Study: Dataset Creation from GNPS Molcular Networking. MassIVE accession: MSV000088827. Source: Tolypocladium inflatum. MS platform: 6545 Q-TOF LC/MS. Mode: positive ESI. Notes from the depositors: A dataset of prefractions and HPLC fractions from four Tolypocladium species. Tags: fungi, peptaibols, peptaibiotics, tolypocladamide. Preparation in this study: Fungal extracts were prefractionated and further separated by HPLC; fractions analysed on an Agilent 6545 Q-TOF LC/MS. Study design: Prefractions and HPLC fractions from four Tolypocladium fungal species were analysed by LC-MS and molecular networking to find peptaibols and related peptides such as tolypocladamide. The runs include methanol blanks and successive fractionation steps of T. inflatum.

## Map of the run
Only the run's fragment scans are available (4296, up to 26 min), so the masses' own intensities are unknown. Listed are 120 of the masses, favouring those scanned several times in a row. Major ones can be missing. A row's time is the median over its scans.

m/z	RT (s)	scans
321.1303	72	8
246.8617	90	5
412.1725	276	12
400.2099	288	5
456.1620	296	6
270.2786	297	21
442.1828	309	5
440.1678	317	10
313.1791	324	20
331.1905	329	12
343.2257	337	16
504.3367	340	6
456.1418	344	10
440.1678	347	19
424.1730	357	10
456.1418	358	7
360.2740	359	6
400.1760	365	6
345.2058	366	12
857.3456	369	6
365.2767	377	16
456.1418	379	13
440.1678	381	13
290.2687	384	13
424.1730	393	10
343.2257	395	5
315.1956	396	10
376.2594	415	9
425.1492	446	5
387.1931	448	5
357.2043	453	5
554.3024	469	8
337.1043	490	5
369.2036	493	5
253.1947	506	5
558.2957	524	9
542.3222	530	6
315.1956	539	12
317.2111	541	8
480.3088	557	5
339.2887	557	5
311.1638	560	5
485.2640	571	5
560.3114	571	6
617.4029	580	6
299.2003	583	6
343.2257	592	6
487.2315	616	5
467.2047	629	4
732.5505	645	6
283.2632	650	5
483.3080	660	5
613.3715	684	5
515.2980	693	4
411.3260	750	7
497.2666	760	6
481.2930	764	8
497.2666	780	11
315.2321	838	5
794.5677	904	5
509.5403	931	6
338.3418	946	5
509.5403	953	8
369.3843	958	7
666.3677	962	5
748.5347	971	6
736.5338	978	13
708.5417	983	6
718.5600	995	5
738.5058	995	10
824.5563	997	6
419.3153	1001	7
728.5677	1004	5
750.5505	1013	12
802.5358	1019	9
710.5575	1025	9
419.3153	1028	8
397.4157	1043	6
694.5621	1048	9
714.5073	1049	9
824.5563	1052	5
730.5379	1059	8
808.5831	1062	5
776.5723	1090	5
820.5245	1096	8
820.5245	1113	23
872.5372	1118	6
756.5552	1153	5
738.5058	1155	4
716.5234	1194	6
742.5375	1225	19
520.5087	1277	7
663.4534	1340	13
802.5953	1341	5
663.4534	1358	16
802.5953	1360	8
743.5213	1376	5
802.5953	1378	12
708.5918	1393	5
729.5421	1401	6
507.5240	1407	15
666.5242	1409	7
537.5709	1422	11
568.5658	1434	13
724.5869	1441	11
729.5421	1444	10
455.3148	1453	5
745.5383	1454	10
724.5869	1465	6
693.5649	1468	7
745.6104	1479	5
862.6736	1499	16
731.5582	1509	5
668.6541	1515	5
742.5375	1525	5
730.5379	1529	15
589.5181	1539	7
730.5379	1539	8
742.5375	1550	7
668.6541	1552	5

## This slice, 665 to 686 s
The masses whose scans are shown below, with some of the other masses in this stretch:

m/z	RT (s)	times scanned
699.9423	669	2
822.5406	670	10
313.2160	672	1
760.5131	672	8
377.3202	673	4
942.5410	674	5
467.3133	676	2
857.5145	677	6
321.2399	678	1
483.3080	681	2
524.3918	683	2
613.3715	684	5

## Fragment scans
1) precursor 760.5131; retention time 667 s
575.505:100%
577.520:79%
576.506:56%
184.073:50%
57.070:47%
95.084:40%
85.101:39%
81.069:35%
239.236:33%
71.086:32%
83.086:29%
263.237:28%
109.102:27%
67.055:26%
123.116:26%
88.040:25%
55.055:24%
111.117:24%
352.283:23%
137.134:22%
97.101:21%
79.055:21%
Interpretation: Lipid: PS 34:2 (C40H74NO10P, [M+H]+).
Peak assignments:
m/z 577.520 C37H69O4+
m/z 575.505 C37H67O4+
m/z 263.237 C18H31O+
m/z 239.236 C16H31O+
m/z 123.116 C9H15+
m/z 111.117 C8H15+
m/z 109.102 C8H13+
m/z 97.101 C7H13+
m/z 88.040 C3H6NO2+
m/z 85.101 C6H13+
m/z 83.086 C6H11+
m/z 81.069 C6H9+
m/z 79.055 C6H7+
m/z 71.086 C5H11+
m/z 67.055 C5H7+
m/z 57.070 C4H9+
m/z 55.055 C4H7+

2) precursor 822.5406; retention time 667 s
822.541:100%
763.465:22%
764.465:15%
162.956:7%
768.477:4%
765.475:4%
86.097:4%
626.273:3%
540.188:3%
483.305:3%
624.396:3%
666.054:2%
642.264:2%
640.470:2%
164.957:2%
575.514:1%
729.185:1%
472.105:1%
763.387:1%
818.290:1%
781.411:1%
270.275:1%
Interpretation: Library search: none. No confident formula. Losses from the precursor: C3H9N to 763.465. By mass alone: 86.097 C5H12N+. Often a marker: 86.097 (leucine or isoleucine immonium); isomers are possible.

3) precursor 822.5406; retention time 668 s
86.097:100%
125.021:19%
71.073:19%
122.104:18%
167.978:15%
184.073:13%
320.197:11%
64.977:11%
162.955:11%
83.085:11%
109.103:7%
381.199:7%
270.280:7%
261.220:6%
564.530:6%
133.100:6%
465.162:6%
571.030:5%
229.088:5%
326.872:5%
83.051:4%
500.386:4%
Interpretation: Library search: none. No confident formula. By mass alone: 86.097 C5H12N+, 83.085 C6H11+.

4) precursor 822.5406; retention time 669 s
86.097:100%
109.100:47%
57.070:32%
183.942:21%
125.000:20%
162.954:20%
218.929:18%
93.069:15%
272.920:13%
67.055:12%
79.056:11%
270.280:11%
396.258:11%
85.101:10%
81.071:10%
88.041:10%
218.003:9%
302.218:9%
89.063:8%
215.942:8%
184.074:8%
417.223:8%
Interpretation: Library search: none. No confident formula. By mass alone: 86.097 C5H12N+, 85.101 C6H13+, 57.070 C4H9+.

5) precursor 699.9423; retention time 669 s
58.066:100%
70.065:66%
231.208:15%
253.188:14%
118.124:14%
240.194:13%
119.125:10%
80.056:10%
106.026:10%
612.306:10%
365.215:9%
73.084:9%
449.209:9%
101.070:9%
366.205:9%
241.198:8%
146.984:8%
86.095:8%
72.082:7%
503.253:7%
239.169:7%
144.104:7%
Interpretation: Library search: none. No confident formula. By mass alone: 70.065 C4H8N+, 58.066 C3H8N+. Often a marker: 70.065 (proline immonium); isomers are possible.

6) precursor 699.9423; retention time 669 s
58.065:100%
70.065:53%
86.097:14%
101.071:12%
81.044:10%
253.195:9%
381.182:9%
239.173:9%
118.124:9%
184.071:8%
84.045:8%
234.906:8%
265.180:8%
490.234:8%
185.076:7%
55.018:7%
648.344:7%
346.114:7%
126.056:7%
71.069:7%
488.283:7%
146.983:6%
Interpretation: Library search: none. No confident formula. By mass alone: 101.071 C4H9N2O+, 86.097 C5H12N+, 84.045 C4H6NO+, 81.044 C4H5N2+, 70.065 C4H8N+, 58.065 C3H8N+, 55.018 C3H3O+. Often a marker: 70.065 (proline immonium); isomers are possible.

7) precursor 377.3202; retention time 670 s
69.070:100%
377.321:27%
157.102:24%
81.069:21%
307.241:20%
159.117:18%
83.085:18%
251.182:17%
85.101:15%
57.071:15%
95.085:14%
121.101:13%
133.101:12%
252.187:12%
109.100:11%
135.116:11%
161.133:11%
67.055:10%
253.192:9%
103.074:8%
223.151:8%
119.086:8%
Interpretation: Tentative composition C28H41+.
Peak assignments:
m/z 377.321 C28H41+ (precursor)
m/z 307.241 C23H31+ (loss of C5H10)
m/z 252.187 C19H24+•
m/z 161.133 C12H17+
m/z 159.117 C12H15+
m/z 157.102 C12H13+
m/z 135.116 C10H15+
m/z 133.101 C10H13+
m/z 121.101 C9H13+
m/z 119.086 C9H11+
m/z 95.085 C7H11+
m/z 85.101 C6H13+
m/z 83.085 C6H11+
m/z 81.069 C6H9+
m/z 69.070 C5H9+
m/z 57.071 C4H9+

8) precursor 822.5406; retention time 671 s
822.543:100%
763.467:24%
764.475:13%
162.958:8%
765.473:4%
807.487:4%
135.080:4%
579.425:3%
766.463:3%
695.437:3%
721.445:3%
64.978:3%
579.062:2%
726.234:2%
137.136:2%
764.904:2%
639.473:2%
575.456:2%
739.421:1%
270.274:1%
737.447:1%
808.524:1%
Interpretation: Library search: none. No confident formula. Losses from the precursor: C3H9N to 763.467. By mass alone: 135.080 C9H11O+.

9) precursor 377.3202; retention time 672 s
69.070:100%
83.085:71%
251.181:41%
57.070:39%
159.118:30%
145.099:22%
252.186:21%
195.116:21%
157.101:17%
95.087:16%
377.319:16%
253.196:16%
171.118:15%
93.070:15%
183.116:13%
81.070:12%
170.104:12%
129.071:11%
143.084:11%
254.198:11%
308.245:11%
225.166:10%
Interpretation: Tentative composition C28H41+.
Peak assignments:
m/z 377.319 C28H41+ (precursor)
m/z 253.196 C19H25+
m/z 183.116 C14H15+
m/z 159.118 C12H15+
m/z 157.101 C12H13+
m/z 93.070 C7H9+
m/z 83.085 C6H11+
m/z 81.070 C6H9+
m/z 69.070 C5H9+
m/z 57.070 C4H9+

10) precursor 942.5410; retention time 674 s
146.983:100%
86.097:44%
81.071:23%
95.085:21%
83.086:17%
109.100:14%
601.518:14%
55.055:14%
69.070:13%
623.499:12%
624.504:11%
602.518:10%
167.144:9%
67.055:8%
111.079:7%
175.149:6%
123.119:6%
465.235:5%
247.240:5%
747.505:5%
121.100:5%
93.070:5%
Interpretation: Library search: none. No confident formula. By mass alone: 69.070 C5H9+, 67.055 C5H7+, 55.055 C4H7+.

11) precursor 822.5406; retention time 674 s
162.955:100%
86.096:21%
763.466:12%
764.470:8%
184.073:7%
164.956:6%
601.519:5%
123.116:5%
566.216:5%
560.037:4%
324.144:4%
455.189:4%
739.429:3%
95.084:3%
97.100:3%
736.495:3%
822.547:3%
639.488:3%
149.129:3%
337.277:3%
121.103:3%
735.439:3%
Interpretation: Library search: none. No confident formula. Losses from the precursor: C3H9N to 763.466. By mass alone: 86.096 C5H12N+.

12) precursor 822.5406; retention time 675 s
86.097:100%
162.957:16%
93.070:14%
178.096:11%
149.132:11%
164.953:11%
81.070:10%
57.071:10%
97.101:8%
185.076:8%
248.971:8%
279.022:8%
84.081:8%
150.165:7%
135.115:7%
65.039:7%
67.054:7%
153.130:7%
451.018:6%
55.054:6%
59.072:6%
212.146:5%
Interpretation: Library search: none. No confident formula. By mass alone: 93.070 C7H9+, 86.097 C5H12N+, 84.081 C5H10N+, 81.070 C6H9+, 67.054 C5H7+, 55.054 C4H7+. Often a marker: 86.097 (leucine or isoleucine immonium); isomers are possible.

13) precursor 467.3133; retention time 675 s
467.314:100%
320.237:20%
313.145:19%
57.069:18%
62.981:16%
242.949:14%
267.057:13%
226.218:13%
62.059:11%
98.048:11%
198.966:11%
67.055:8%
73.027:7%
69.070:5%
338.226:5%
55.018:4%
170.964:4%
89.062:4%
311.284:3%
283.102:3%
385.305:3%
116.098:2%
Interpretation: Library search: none. No confident formula. By mass alone: 69.070 C5H9+, 57.069 C4H9+, 55.018 C3H3O+.

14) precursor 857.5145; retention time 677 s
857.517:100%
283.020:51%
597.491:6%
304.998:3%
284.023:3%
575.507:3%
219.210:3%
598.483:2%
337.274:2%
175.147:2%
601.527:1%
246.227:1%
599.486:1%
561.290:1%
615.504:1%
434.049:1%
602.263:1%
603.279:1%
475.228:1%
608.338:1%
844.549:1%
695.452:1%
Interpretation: Likely formula C43H79O13P ([M+Na]+, ion C43H79NaO13P+). Likely class: Glycerophospholipids.
Peak assignments:
m/z 857.517 C43H79NaO13P+ (precursor)
m/z 337.274 C21H37O3+
m/z 283.020 C6H13NaO9P+
m/z 219.210 C16H27+

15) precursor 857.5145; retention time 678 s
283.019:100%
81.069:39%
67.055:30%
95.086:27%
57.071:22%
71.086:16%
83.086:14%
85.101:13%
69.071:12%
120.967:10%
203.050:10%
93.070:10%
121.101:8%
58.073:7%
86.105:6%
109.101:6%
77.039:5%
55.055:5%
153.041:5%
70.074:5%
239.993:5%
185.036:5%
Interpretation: Tentative composition C43H79NaO13P+.
Peak assignments:
m/z 283.019 C6H13NaO9P+
m/z 121.101 C9H13+
m/z 109.101 C8H13+
m/z 95.086 C7H11+
m/z 93.070 C7H9+
m/z 85.101 C6H13+
m/z 83.086 C6H11+
m/z 81.069 C6H9+
m/z 77.039 C6H5+
m/z 71.086 C5H11+
m/z 67.055 C5H7+
m/z 57.071 C4H9+
m/z 55.055 C4H7+

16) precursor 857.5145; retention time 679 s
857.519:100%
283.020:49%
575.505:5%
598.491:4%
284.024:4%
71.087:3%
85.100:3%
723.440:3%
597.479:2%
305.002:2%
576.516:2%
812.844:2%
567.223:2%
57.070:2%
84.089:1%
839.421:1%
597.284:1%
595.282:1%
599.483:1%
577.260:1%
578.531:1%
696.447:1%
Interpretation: Tentatively the lipid PI 34:2 (C43H79O13P, [M+Na]+).
Peak assignments:
m/z 857.519 C43H79NaO13P+ (precursor)
m/z 723.440 C34H69NaO12P+
m/z 575.505 C37H67O4+
m/z 305.002 C8H11NaO9P+
m/z 283.020 C6H13NaO9P+
m/z 85.100 C6H13+

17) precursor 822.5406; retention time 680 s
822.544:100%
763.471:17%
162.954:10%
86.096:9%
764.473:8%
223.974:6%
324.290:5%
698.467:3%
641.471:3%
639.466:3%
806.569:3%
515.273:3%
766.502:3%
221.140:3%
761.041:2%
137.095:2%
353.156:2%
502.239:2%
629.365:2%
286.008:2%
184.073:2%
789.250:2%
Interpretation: Tentative composition C47H78NNaO7P+.

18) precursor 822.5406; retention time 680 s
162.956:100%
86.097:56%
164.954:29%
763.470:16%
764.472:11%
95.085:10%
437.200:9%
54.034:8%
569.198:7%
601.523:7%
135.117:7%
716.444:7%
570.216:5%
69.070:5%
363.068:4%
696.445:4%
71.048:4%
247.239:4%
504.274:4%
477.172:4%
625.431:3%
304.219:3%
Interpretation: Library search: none. No confident formula. By mass alone: 135.117 C10H15+, 86.097 C5H12N+, 54.034 C3H4N+. Often a marker: 86.097 (leucine or isoleucine immonium); isomers are possible.

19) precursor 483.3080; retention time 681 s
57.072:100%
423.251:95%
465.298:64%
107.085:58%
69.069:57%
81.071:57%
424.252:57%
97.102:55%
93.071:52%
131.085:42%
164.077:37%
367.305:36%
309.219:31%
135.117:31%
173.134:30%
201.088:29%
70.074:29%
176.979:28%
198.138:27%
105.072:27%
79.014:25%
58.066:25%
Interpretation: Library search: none. No confident formula. Losses from the precursor: H2O to 465.298. By mass alone: 135.117 C10H15+, 131.085 C10H11+, 107.085 C8H11+, 97.102 C7H13+.

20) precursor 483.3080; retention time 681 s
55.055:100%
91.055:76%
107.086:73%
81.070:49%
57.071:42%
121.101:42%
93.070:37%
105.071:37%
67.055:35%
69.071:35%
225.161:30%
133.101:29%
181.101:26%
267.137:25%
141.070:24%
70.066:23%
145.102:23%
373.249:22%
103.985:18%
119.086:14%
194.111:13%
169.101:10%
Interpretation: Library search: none. No confident formula. By mass alone: 169.101 C13H13+, 141.070 C11H9+, 133.101 C10H13+, 121.101 C9H13+, 107.086 C8H11+, 93.070 C7H9+, 81.070 C6H9+, 70.066 C4H8N+. Often a marker: 70.066 (proline immonium); isomers are possible.

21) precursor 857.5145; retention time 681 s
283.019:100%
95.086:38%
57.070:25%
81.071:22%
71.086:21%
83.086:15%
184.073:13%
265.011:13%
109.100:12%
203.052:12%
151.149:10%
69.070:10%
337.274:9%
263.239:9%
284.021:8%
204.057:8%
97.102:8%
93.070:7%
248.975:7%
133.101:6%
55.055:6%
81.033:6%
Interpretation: Tentative composition C43H79NaO13P+.
Peak assignments:
m/z 337.274 C21H37O3+
m/z 283.019 C6H13NaO9P+
m/z 203.052 C6H12NaO6+
m/z 151.149 C11H19+
m/z 133.101 C10H13+
m/z 95.086 C7H11+
m/z 93.070 C7H9+
m/z 83.086 C6H11+
m/z 81.071 C6H9+
m/z 81.033 C5H5O+
m/z 71.086 C5H11+
m/z 69.070 C5H9+
m/z 57.070 C4H9+

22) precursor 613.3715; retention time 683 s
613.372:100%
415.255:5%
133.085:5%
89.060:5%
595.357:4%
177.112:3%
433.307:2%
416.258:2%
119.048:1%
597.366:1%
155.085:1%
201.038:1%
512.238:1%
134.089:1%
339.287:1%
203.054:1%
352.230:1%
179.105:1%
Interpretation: Likely formula C34H54O8 ([M+Na]+, ion C34H54NaO8+).
Peak assignments:
m/z 613.372 C34H54NaO8+ (precursor)
m/z 433.307 C28H42NaO2+
m/z 339.287 C19H40NaO3+
m/z 203.054 C8H11O6+
m/z 155.085 C12H11+
m/z 119.048 C8H7O+

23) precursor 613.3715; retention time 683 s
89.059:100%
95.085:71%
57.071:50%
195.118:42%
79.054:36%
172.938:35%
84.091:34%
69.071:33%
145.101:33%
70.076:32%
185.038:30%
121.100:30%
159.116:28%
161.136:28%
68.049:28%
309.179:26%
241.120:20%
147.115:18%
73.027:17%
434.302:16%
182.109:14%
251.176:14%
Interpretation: Tentative composition C34H54NaO8+.
Peak assignments:
m/z 434.302 C26H42O5+•
m/z 241.120 C14H18NaO2+
m/z 195.118 C15H15+
m/z 182.109 C14H14+•
m/z 159.116 C12H15+
m/z 145.101 C11H13+
m/z 121.100 C9H13+
m/z 95.085 C7H11+
m/z 79.054 C6H7+
m/z 69.071 C5H9+
m/z 57.071 C4H9+

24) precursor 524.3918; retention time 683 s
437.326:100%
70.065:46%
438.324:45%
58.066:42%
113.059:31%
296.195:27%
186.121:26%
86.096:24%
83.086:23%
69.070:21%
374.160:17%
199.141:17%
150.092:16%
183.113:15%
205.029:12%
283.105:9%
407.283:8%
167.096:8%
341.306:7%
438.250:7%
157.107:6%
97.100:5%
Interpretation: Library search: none. No confident formula. By mass alone: 113.059 C6H9O2+, 70.065 C4H8N+, 69.070 C5H9+. Often a marker: 70.065 (proline immonium); isomers are possible.

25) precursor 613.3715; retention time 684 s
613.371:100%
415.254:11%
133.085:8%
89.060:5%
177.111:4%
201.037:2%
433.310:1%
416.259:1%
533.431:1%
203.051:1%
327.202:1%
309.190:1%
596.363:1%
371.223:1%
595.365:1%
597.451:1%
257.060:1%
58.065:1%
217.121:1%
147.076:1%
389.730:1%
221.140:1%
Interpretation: Tentative composition C34H54NaO8+. This scan alone may not settle the call.

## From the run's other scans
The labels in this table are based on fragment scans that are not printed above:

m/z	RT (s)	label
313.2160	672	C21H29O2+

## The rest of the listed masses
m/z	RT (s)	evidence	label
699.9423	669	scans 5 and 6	unknown
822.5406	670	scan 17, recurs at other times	tentatively C47H78NNaO7P+ (perhaps background, or a peak's tail)
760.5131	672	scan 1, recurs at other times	PS 34:2, C40H74NO10P [M+H]+ (perhaps background, or a peak's tail)
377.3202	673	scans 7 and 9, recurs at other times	tentatively C28H41+ (perhaps background, or a peak's tail)
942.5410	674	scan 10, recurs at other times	unknown (perhaps background, or a peak's tail)
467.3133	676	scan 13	unknown
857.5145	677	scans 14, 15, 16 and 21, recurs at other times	tentatively PI 34:2, C43H79O13P [M+Na]+ (perhaps background, or a peak's tail)
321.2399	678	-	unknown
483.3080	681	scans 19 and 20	unknown
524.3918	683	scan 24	unknown
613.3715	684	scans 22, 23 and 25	probably C34H54O8 [M+Na]+